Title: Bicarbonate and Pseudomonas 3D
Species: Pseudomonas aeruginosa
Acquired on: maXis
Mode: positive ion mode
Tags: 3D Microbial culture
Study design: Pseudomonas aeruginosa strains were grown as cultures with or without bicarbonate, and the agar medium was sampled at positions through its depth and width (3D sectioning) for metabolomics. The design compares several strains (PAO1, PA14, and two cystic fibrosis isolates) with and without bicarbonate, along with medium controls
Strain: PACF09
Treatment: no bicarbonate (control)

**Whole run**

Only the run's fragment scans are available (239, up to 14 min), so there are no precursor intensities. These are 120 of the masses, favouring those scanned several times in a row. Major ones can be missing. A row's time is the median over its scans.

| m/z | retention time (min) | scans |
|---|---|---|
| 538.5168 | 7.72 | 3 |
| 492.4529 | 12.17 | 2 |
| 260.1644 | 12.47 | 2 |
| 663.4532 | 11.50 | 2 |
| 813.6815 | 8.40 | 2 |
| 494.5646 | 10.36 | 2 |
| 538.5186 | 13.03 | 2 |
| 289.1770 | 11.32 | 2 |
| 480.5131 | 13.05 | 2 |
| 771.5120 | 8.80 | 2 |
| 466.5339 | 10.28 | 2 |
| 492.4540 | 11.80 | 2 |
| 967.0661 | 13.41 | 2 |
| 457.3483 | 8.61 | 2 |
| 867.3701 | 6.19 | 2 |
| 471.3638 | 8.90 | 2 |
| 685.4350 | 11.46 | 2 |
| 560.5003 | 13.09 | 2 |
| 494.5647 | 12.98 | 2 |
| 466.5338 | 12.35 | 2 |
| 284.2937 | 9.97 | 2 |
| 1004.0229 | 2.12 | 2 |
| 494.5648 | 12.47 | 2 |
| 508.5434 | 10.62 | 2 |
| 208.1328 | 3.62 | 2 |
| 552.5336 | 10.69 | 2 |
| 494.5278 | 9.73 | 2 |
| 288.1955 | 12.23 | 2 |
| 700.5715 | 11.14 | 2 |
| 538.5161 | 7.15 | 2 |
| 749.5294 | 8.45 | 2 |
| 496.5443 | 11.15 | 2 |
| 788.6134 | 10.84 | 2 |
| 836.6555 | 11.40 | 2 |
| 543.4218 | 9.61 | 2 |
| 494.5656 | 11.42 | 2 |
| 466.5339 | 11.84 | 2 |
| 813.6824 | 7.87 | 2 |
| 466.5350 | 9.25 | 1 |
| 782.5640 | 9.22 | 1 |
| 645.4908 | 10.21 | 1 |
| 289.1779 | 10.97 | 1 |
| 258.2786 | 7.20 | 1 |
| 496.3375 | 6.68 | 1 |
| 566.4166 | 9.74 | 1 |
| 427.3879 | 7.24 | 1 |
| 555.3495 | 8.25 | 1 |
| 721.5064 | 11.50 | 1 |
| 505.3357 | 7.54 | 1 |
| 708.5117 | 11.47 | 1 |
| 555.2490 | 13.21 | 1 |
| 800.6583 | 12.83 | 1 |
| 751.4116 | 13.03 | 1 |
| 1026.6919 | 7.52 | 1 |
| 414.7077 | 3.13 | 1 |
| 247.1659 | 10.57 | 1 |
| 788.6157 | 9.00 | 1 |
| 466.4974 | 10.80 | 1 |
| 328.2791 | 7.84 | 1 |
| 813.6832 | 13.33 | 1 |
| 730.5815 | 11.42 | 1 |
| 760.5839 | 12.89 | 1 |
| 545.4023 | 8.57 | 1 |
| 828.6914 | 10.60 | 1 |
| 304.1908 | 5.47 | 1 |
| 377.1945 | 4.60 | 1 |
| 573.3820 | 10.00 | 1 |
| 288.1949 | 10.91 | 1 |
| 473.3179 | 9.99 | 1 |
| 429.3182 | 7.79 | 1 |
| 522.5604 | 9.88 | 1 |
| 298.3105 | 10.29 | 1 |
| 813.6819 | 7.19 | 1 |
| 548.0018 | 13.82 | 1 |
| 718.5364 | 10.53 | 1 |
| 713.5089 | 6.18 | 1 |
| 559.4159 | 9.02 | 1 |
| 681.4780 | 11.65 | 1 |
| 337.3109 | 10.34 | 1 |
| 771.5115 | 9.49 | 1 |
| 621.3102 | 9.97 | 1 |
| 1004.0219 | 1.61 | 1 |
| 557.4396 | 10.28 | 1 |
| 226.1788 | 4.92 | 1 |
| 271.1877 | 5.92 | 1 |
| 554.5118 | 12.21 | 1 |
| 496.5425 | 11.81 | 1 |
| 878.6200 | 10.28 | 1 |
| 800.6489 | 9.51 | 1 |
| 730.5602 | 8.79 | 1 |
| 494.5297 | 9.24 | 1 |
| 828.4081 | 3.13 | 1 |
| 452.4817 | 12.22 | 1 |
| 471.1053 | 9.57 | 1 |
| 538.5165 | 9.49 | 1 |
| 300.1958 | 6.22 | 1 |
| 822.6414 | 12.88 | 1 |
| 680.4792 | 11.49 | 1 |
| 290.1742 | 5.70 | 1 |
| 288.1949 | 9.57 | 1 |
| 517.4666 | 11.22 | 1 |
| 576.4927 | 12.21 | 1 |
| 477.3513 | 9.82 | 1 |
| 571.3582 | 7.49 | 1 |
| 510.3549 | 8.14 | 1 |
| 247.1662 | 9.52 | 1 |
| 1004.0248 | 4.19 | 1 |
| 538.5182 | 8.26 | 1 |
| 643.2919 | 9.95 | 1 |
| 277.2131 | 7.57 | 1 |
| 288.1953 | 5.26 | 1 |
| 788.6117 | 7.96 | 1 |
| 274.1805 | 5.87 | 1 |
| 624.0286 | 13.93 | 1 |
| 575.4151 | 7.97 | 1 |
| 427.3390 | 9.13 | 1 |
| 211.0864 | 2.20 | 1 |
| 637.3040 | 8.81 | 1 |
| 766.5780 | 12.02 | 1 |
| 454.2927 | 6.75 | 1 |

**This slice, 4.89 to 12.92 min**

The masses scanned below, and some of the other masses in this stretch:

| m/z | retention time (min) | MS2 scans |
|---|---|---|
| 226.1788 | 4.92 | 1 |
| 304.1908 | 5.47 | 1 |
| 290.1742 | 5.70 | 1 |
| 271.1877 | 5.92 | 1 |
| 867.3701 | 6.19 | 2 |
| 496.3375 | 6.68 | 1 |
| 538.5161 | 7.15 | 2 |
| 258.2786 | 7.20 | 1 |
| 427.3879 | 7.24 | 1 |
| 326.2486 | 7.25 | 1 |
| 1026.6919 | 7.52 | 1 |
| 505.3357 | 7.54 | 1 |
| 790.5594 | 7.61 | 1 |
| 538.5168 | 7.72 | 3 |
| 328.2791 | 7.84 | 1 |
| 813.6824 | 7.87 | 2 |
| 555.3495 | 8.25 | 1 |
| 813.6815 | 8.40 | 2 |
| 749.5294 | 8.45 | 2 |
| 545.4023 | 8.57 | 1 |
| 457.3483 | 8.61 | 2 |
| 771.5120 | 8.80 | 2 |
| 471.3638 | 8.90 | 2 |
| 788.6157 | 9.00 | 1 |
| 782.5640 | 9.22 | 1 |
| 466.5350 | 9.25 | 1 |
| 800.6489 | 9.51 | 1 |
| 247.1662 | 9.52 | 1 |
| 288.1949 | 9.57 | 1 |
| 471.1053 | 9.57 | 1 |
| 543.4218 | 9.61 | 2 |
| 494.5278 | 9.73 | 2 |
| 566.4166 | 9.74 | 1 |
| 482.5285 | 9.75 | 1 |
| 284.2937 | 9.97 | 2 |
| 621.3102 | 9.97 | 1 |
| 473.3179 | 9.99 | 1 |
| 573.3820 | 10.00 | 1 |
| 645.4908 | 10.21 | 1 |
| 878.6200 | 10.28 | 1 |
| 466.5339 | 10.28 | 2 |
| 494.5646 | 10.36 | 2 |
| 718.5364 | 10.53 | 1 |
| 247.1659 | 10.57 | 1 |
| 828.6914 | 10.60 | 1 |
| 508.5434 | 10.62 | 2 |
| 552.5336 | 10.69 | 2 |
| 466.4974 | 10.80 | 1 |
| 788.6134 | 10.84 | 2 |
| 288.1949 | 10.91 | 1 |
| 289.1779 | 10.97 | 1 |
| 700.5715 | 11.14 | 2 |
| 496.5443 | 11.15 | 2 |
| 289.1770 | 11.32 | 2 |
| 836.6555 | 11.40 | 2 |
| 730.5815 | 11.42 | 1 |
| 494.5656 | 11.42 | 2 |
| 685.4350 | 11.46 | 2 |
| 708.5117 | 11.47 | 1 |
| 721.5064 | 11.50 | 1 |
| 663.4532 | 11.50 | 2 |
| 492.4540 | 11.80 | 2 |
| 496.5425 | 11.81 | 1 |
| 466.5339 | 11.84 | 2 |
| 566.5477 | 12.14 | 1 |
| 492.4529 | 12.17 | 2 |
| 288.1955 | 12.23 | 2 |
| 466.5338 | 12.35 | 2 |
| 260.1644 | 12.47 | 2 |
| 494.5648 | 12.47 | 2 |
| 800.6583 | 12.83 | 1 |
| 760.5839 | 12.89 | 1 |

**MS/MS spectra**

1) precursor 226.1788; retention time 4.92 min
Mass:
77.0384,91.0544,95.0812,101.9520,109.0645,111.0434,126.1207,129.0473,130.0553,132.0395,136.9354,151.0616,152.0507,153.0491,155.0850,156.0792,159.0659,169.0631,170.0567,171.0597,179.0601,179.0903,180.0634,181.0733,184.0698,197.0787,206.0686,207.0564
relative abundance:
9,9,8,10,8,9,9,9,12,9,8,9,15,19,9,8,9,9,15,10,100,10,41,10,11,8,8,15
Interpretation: No confident match or formula.

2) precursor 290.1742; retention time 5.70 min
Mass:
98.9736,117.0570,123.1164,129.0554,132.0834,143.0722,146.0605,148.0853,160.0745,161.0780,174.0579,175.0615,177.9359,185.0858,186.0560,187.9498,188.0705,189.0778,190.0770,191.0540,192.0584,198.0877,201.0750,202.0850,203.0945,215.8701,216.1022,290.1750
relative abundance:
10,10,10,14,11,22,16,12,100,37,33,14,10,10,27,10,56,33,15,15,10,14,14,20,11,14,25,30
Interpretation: Ion formula probably C17H24NO3+.
Peak formulas, by exact mass: 117.0570 = C8H7N+•; 123.1164 = C9H15+; 129.0554 = C6H9O3+; 143.0722 = C10H9N+•; 146.0605 = C9H8NO+; 160.0745 = C10H10NO+; 188.0705 = C11H10NO2+; 189.0778 = C11H11NO2+•; 202.0850 = C12H12NO2+ (C5H12O lost); 203.0945 = C12H13NO2+•; 216.1022 = C13H14NO2+ (C4H10O lost); 290.1750 = precursor

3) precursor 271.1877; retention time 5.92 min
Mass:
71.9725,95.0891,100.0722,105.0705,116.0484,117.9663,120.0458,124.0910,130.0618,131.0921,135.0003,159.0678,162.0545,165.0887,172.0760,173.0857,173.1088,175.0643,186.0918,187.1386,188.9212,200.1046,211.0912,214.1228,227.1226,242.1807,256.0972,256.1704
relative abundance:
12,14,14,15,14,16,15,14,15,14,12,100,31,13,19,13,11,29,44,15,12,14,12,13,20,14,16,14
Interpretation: Unassigned.

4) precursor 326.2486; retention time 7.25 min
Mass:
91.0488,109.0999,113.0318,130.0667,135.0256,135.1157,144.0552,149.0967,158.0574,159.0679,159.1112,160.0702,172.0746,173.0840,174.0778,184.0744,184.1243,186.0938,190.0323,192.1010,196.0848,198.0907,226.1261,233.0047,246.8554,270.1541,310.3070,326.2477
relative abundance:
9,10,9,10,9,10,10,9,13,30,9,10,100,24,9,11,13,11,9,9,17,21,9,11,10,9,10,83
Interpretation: The ion is C22H32NO+. Likely class: Quinolines and derivatives.
Ranked candidates for C22H31NO [M+H]+: 2-[(Z)-dodec-7-enyl]-1-methylquinolin-4-one, CCCCC=CCCCCCCc1cc(=O)c2ccccc2n1C: 0.09; 3-[(E)-dodec-1-enyl]-2-methyl-1H-quinolin-4-one, CCCCCCCCCCC=Cc1c(C)[nH]c2ccccc2c1=O: 0.09; 2-[(Z)-dodec-5-enyl]-1-methylquinolin-4-one, CCCCCCC=CCCCCc1cc(=O)c2ccccc2n1C: 0.07; 2-[(Z)-dodec-3-enyl]-1-methylquinolin-4-one, CCCCCCCCC=CCCc1cc(=O)c2ccccc2n1C: 0.06; other: 0.69
Peak formulas, by exact mass: 109.0999 = C8H13+; 135.1157 = C10H15+; 149.0967 = C10H13O+; 159.0679 = C10H9NO+•; 172.0746 = C11H10NO+; 173.0840 = C11H11NO+•; 184.1243 = C14H16+•; 198.0907 = C13H12NO+; 326.2477 = precursor

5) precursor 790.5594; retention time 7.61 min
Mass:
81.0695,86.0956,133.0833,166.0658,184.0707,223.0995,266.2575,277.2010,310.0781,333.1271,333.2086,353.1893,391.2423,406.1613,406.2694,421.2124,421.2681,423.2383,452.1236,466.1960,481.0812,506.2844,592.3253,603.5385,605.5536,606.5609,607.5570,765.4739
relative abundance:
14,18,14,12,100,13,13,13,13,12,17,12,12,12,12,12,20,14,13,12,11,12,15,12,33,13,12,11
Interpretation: Level 3: PS 36:1 | C42H80NO10P | [M+H]+.
Peak formulas, by exact mass: 81.0695 = C6H9+; 223.0995 = C15H13NO+•; 277.2010 = C14H29O5+; 333.2086 = C23H27NO+•; 391.2423 = C30H31+; 406.2694 = C20H41NO5P+; 423.2383 = C23H35O7+; 466.1960 = C20H35O10P+•; 506.2844 = C24H45NO8P+; 592.3253 = C28H51NO10P+; 603.5385 = C39H71O4+; 605.5536 = C39H73O4+; 606.5609 = C35H77NO4P+

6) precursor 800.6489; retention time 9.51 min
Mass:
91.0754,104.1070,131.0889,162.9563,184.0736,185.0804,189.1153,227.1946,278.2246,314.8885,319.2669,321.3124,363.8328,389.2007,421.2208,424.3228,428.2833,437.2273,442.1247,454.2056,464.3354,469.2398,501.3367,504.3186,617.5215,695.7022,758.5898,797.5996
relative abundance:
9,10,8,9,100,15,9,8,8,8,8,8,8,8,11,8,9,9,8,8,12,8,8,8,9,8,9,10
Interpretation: [M+H]+ of PC O-38:2, C46H90NO7P (rule-based lipid annotation).
Peak formulas, by exact mass: 91.0754 = C4H11O2+; 104.1070 = C5H14NO+; 184.0736 = C5H15NO4P+; 185.0804 = C9H13O4+; 321.3124 = C22H41O+; 501.3367 = C27H50O6P+

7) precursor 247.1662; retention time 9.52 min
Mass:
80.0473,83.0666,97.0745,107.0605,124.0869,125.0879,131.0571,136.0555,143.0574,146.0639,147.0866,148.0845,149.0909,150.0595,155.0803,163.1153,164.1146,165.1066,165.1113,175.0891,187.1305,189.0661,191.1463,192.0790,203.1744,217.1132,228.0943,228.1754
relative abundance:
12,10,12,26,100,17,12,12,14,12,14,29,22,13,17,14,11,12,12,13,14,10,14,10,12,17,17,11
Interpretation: Ion formula probably C12H19N6+. Some main peaks are unassigned, so the spectrum may be mixed.

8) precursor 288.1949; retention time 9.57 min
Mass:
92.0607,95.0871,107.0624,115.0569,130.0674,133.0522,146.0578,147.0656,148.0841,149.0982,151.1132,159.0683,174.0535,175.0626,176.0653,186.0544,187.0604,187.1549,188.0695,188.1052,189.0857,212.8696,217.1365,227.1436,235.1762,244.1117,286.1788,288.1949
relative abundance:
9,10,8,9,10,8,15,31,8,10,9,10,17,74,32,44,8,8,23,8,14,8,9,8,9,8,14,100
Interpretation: Ion formula probably C18H26NO2+.

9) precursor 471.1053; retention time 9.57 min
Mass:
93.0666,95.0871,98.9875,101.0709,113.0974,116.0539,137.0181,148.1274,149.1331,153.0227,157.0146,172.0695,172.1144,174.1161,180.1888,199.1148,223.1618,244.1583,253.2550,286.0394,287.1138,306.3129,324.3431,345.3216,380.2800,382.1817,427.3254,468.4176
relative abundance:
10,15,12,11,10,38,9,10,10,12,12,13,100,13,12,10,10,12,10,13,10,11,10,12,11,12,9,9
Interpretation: Fragments with one fitting formula: 149.1331 C11H17+, 101.0709 C4H9N2O+.

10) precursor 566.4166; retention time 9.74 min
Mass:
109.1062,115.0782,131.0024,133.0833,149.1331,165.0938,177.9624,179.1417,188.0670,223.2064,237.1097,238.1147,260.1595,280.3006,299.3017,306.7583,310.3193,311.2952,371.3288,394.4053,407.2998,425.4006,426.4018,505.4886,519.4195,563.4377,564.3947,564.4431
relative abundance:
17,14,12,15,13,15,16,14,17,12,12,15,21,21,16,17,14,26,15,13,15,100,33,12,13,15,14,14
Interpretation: lysophosphatidylethanolamine; LPE 24:0; C29H60NO7P; [M+H]+.
Peak formulas, by exact mass: 149.1331 = C11H17+; 179.1417 = C12H19O+; 188.0670 = C4H15NO5P+; 223.2064 = C15H27O+; 280.3006 = C19H38N+; 311.2952 = C20H39O2+; 371.3288 = C26H43O+; 394.4053 = C26H52NO+; 425.4006 = C27H53O3+

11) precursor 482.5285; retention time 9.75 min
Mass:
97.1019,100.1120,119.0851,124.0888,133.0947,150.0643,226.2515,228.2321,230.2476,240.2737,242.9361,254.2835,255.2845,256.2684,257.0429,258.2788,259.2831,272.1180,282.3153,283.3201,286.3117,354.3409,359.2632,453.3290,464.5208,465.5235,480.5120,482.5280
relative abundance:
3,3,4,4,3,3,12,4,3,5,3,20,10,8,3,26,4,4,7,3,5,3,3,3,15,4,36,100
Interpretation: Ion C32H68NO+, likely [M+H]+ of C32H67NO; structure open. Likely class: Organonitrogen compounds.
Ranked candidates for C32H67NO [M+H]+: N-hexadecylhexadecan-1-amine oxide, CCCCCCCCCCCCCCCC[NH+]([O-])CCCCCCCCCCCCCCCC: 0.26; CCCCCCCCCCCCCCCCCC[NH+]([O-])CCCCCCCCCCCCCC (in silico): 0.03; other: 0.71
Peak formulas, by exact mass: 97.1019 = C7H13+; 100.1120 = C6H14N+; 226.2515 = C15H32N+; 228.2321 = C14H30NO+; 230.2476 = C14H32NO+; 254.2835 = C17H36N+; 258.2788 = C16H36NO+; 282.3153 = C19H40N+; 286.3117 = C18H40NO+; 464.5208 = C32H66N+ (H2O lost); 482.5280 = precursor

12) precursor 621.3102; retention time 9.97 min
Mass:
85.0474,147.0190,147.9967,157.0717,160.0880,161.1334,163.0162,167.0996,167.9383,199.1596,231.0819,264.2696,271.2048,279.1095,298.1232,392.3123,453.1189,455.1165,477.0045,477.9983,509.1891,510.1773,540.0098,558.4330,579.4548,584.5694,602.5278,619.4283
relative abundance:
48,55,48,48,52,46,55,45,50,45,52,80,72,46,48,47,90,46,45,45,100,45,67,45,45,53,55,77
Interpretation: The ion is C33H51O7P2+. This scan alone may not settle the call.

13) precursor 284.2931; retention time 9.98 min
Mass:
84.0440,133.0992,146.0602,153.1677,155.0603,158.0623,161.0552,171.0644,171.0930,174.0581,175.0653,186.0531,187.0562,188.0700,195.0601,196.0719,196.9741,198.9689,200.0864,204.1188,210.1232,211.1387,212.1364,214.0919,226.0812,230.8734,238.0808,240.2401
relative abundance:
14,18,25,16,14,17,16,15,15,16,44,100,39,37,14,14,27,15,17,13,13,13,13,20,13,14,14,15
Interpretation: Ion formula probably C18H38NO+. This scan alone may not settle the call. Some main peaks are unassigned, so the spectrum may be mixed.

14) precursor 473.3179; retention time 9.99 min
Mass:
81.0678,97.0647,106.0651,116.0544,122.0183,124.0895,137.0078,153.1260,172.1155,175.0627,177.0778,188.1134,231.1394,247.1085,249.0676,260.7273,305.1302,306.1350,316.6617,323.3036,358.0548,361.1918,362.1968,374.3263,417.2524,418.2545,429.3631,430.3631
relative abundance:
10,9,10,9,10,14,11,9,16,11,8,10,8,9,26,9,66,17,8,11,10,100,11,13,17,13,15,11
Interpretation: Ion C29H46O3P+, likely [M+H]+ of C29H45O3P; structure open. Likely class: Benzene and substituted derivatives. This scan alone may not settle the call.
Ranked candidates for C29H45O3P [M+H]+: CC(C)(C)c1ccc(OP(C)(=O)Oc2ccc(C(C)(C)C)cc2C(C)(C)C)c(C(C)(C)C)c1: 0.22; bis(2,4-ditert-butylphenyl) methyl phosphite, COP(Oc1ccc(C(C)(C)C)cc1C(C)(C)C)Oc1ccc(C(C)(C)C)cc1C(C)(C)C: 0.12; Cc1cc(C(C)(C)C)c(OP(O)Oc2ccc(C(C)(C)C)cc2C(C)(C)C)c(C(C)(C)C)c1: 0.10; other: 0.56
Peak formulas, by exact mass: 305.1302 = C17H22O3P+; 361.1918 = C21H30O3P+; 417.2524 = C25H38O3P+ (C4H8 lost)

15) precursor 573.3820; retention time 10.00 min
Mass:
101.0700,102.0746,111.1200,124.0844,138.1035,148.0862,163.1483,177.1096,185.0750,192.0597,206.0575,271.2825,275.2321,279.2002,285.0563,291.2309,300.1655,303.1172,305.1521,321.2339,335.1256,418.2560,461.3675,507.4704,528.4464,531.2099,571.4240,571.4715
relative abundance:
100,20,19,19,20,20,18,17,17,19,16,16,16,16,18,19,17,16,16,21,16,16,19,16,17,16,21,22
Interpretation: Fragments with one fitting formula: 163.1483 C12H19+, 101.0700 C4H9N2O+.

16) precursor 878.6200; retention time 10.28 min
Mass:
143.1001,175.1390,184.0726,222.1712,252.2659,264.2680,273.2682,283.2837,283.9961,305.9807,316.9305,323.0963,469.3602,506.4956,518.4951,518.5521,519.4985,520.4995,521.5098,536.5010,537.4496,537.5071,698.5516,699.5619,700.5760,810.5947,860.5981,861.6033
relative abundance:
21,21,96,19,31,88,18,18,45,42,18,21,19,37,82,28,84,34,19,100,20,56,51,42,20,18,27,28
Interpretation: Losses from the precursor: C6H12O6 to 698.5516.

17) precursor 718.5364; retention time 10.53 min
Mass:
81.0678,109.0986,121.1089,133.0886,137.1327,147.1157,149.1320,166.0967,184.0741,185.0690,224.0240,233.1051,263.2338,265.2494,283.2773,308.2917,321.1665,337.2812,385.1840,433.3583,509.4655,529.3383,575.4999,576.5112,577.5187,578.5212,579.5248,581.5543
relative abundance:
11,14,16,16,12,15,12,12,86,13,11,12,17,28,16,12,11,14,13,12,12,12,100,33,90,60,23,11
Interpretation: The ion is C39H77NO8P+. Likely class: Glycerophospholipids.
Peak formulas, by exact mass: 137.1327 = C10H17+; 147.1157 = C11H15+; 149.1320 = C11H17+; 185.0690 = C8H11NO4+•; 233.1051 = C13H15NO3+•; 575.4999 = C37H67O4+; 576.5112 = C33H71NO4P+; 577.5187 = C37H69O4+

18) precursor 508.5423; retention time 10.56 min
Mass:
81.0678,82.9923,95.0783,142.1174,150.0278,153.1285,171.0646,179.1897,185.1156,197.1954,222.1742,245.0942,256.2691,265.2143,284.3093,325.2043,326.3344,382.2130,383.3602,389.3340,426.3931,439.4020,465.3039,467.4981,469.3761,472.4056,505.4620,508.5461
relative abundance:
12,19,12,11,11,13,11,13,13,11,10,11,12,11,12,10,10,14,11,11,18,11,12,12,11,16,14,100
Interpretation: Ion formula probably C34H70NO+. This scan alone may not settle the call. Some main peaks are unassigned, so the spectrum may be mixed.

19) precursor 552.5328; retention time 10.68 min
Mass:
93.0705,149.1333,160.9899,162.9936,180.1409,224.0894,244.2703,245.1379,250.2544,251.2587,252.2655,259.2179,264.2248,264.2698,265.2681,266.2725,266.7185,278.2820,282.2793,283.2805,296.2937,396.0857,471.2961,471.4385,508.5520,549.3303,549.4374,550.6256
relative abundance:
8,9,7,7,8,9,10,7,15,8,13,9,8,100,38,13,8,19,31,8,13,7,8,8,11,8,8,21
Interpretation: ceramide; Cer 18:1;O2/17:0; C35H69NO3; [M+H]+. Double-bond positions are not determined.
Peak formulas, by exact mass: 93.0705 = C7H9+; 149.1333 = C11H17+; 250.2544 = C17H32N+; 264.2698 = C18H34N+; 278.2820 = C19H36N+; 282.2793 = C18H36NO+; 296.2937 = C19H38NO+

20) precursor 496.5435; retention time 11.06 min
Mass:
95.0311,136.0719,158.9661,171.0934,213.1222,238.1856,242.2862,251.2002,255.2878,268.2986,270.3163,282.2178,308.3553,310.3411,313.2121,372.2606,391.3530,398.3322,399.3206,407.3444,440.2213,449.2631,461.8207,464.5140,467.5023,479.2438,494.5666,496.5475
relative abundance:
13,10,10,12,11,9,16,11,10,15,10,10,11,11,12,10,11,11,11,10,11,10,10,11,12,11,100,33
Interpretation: Losses from the precursor: CH4O to 464.5140.

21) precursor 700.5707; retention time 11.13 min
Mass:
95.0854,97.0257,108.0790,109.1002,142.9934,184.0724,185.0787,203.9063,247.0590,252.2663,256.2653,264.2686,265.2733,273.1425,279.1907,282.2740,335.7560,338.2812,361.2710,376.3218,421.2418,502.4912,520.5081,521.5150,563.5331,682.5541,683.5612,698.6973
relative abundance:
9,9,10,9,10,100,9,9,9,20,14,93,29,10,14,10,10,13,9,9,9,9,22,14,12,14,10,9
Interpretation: Level 3: HexCer 18:1;O2/16:0 | C40H77NO8 | [M+H]+. Double-bond positions are not determined.
Peak formulas, by exact mass: 95.0854 = C7H11+; 109.1002 = C8H13+; 252.2663 = C17H34N+; 264.2686 = C18H34N+; 361.2710 = C23H37O3+; 376.3218 = C24H42NO2+; 520.5081 = C34H66NO2+

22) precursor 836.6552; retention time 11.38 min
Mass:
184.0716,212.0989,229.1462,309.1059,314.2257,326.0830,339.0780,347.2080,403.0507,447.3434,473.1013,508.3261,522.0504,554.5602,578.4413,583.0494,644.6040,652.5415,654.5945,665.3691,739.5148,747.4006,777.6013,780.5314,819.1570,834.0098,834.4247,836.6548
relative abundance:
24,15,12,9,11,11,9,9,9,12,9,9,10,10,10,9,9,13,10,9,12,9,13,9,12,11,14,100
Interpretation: Precursor ion composition C49H91NO7P+; no structure assigned.
Peak formulas, by exact mass: 184.0716 = C5H15NO4P+; 229.1462 = C15H19NO+•; 447.3434 = C28H47O4+; 652.5415 = C39H75NO4P+; 777.6013 = C46H84NO6P+•; 836.6548 = precursor

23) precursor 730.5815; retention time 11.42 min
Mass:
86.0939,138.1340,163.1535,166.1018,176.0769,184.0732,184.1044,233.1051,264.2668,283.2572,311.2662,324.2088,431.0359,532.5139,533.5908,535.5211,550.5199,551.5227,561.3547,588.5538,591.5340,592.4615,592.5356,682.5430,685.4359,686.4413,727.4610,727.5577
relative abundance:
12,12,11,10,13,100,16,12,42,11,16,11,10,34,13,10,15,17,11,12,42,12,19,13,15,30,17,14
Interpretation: Losses from the precursor: C6H12O6 to 550.5199.

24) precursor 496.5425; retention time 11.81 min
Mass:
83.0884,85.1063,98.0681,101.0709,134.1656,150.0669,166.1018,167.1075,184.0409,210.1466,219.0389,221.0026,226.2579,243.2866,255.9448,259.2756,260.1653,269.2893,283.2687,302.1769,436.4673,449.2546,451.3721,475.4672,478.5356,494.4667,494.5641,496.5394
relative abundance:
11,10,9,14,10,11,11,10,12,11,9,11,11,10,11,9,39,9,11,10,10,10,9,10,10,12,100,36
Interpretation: Fragments with one fitting formula: 101.0709 C4H9N2O+.

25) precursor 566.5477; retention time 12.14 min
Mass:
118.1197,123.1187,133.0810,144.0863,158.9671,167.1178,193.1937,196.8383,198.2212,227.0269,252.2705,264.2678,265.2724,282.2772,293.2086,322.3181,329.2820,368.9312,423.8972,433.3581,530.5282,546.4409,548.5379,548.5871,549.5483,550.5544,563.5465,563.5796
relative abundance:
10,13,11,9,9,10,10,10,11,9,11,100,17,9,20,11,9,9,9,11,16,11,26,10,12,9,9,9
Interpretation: Level 3: Cer 18:1;O2/18:0 | C36H71NO3 | [M+H]+.
Peak formulas, by exact mass: 193.1937 = C14H25+; 198.2212 = C13H28N+; 264.2678 = C18H34N+; 282.2772 = C18H36NO+; 530.5282 = C36H68NO+ (2 H2O lost); 548.5379 = C36H70NO2+ (H2O lost)

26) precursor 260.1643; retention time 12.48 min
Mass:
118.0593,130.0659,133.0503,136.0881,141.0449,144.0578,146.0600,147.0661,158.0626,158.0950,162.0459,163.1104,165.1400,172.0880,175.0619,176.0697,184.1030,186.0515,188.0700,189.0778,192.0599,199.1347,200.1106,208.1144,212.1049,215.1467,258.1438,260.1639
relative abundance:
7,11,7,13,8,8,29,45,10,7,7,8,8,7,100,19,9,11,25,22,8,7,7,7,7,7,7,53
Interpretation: Ion C16H22NO2+, likely [M+H]+ of C16H21NO2; structure open.
Ranked candidates for C16H21NO2 [M+H]+: 2-heptyl-3-hydroxy-4(1H)-Quinolone, CCCCCCCc1nc2ccccc2c(O)c1O: 0.31; 2-heptan-2-yl-3-hydroxy-1H-quinolin-4-one, CCCCCC(C)c1[nH]c2ccccc2c(=O)c1O: 0.05; other: 0.64
Peak formulas, by exact mass: 130.0659 = C9H8N+; 136.0881 = C9H12O+•; 146.0600 = C9H8NO+; 158.0950 = C11H12N+; 163.1104 = C11H15O+ (C5H7NO lost); 175.0619 = C10H9NO2+•; 176.0697 = C10H10NO2+ (C6H12 lost); 188.0700 = C11H10NO2+ (C5H12 lost); 189.0778 = C11H11NO2+•; 260.1639 = precursor

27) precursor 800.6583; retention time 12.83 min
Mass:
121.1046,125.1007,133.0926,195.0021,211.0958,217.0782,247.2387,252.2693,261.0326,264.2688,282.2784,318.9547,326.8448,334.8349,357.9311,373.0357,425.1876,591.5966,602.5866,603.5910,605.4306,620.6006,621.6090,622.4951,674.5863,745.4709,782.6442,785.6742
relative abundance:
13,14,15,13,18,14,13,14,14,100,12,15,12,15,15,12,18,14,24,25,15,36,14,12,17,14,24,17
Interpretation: Tentatively the lipid HexCer 40:1;O3 (C46H89NO9, [M+H]+).

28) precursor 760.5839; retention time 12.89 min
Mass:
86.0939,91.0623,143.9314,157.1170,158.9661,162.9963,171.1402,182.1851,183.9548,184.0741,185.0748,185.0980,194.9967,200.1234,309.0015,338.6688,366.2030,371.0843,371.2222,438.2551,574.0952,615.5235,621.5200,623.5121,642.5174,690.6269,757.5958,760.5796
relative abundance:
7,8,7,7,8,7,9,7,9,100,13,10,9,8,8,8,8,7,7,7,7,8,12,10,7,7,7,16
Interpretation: [M+H]+ of PC 34:1, C42H82NO8P (rule-based lipid annotation). Sum composition; the individual chains are not resolved.
Peak formulas, by exact mass: 371.2222 = C23H31O4+; 621.5200 = C35H74O6P+; 623.5121 = C38H72O4P+; 642.5174 = C37H73NO5P+; 760.5796 = precursor

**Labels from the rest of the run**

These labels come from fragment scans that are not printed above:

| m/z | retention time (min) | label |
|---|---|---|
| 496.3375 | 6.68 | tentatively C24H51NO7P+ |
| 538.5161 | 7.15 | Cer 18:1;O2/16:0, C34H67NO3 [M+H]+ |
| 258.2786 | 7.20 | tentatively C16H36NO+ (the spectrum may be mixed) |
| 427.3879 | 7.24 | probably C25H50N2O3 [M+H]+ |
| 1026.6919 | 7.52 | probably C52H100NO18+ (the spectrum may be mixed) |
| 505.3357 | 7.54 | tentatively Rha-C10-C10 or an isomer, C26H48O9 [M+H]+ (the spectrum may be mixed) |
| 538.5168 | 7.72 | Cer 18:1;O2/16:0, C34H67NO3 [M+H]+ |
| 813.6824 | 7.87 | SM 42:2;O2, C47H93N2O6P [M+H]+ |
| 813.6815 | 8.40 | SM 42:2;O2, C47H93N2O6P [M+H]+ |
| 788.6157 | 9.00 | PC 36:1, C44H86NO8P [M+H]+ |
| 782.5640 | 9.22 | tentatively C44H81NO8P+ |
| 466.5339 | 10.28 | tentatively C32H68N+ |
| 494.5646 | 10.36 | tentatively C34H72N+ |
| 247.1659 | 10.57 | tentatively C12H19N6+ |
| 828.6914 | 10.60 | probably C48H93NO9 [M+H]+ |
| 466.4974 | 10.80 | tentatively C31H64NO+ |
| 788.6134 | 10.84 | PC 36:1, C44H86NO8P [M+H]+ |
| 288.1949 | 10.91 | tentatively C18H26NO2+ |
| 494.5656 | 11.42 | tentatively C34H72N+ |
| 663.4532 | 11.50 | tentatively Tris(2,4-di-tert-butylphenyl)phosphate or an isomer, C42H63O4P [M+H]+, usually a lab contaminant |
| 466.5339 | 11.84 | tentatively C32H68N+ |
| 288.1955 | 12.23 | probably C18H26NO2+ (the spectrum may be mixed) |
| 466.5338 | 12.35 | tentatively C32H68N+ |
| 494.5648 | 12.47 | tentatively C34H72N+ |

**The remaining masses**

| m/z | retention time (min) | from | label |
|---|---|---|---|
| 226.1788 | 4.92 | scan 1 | unlabelled |
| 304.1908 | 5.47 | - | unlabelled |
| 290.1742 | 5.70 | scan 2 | tentatively C17H24NO3+ |
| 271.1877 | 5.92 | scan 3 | unlabelled |
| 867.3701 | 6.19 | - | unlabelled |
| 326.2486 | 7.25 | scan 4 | C22H32NO+ |
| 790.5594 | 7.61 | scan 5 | PS 36:1, C42H80NO10P [M+H]+ |
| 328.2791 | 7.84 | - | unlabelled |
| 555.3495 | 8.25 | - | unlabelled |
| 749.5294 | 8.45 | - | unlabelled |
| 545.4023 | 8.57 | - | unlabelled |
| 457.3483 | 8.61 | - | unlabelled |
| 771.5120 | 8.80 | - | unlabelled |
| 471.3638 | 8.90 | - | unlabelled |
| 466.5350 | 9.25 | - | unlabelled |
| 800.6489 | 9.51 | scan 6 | PC O-38:2, C46H90NO7P [M+H]+ |
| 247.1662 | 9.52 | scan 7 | tentatively C12H19N6+ (the spectrum may be mixed) |
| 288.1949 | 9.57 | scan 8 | tentatively C18H26NO2+ |
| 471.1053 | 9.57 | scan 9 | unlabelled |
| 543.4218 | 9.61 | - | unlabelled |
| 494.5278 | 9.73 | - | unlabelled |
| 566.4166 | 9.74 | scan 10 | LPE 24:0, C29H60NO7P [M+H]+ |
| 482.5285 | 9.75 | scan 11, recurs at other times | probably C32H67NO [M+H]+ (perhaps background, or a peak's tail) |
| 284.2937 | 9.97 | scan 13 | tentatively C18H38NO+ (the spectrum may be mixed) |
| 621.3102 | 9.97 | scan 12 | probably C33H51O7P2+ |
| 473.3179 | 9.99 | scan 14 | probably C29H45O3P [M+H]+ |
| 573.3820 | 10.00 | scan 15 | unlabelled |
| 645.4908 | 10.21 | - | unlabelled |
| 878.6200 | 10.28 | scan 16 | unlabelled |
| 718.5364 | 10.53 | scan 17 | C39H77NO8P+ |
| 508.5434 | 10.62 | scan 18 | tentatively C34H70NO+ (the spectrum may be mixed) |
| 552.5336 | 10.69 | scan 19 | Cer 18:1;O2/17:0, C35H69NO3 [M+H]+ |
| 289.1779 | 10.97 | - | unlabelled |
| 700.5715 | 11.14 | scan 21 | HexCer 18:1;O2/16:0, C40H77NO8 [M+H]+ |
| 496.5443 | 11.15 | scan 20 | unlabelled |
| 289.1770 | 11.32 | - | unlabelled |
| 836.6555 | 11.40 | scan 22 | C49H91NO7P+ |
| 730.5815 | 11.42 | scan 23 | unlabelled |
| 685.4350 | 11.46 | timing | probably [M+Na]+ of the molecule that gives 663.4532 (tentatively Tris(2,4-di-tert-butylphenyl)phosphate or an isomer), usually a lab contaminant |
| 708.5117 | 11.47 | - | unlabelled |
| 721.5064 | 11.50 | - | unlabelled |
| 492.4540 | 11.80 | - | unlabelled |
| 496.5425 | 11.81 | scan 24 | unlabelled |
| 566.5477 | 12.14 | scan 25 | Cer 18:1;O2/18:0, C36H71NO3 [M+H]+ |
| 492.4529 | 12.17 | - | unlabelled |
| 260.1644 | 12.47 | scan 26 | probably C16H21NO2 [M+H]+ |
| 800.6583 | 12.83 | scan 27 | tentatively HexCer 40:1;O3, C46H89NO9 [M+H]+ |
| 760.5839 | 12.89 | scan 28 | PC 34:1, C42H82NO8P [M+H]+ |

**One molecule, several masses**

- At 11.50 min, 2 masses probably come from one molecule, tentatively Tris(2,4-di-tert-butylphenyl)phosphate or an isomer (C42H63O4P), usually a lab contaminant: 663.4532 [M+H]+ and 685.4350 [M+Na]+.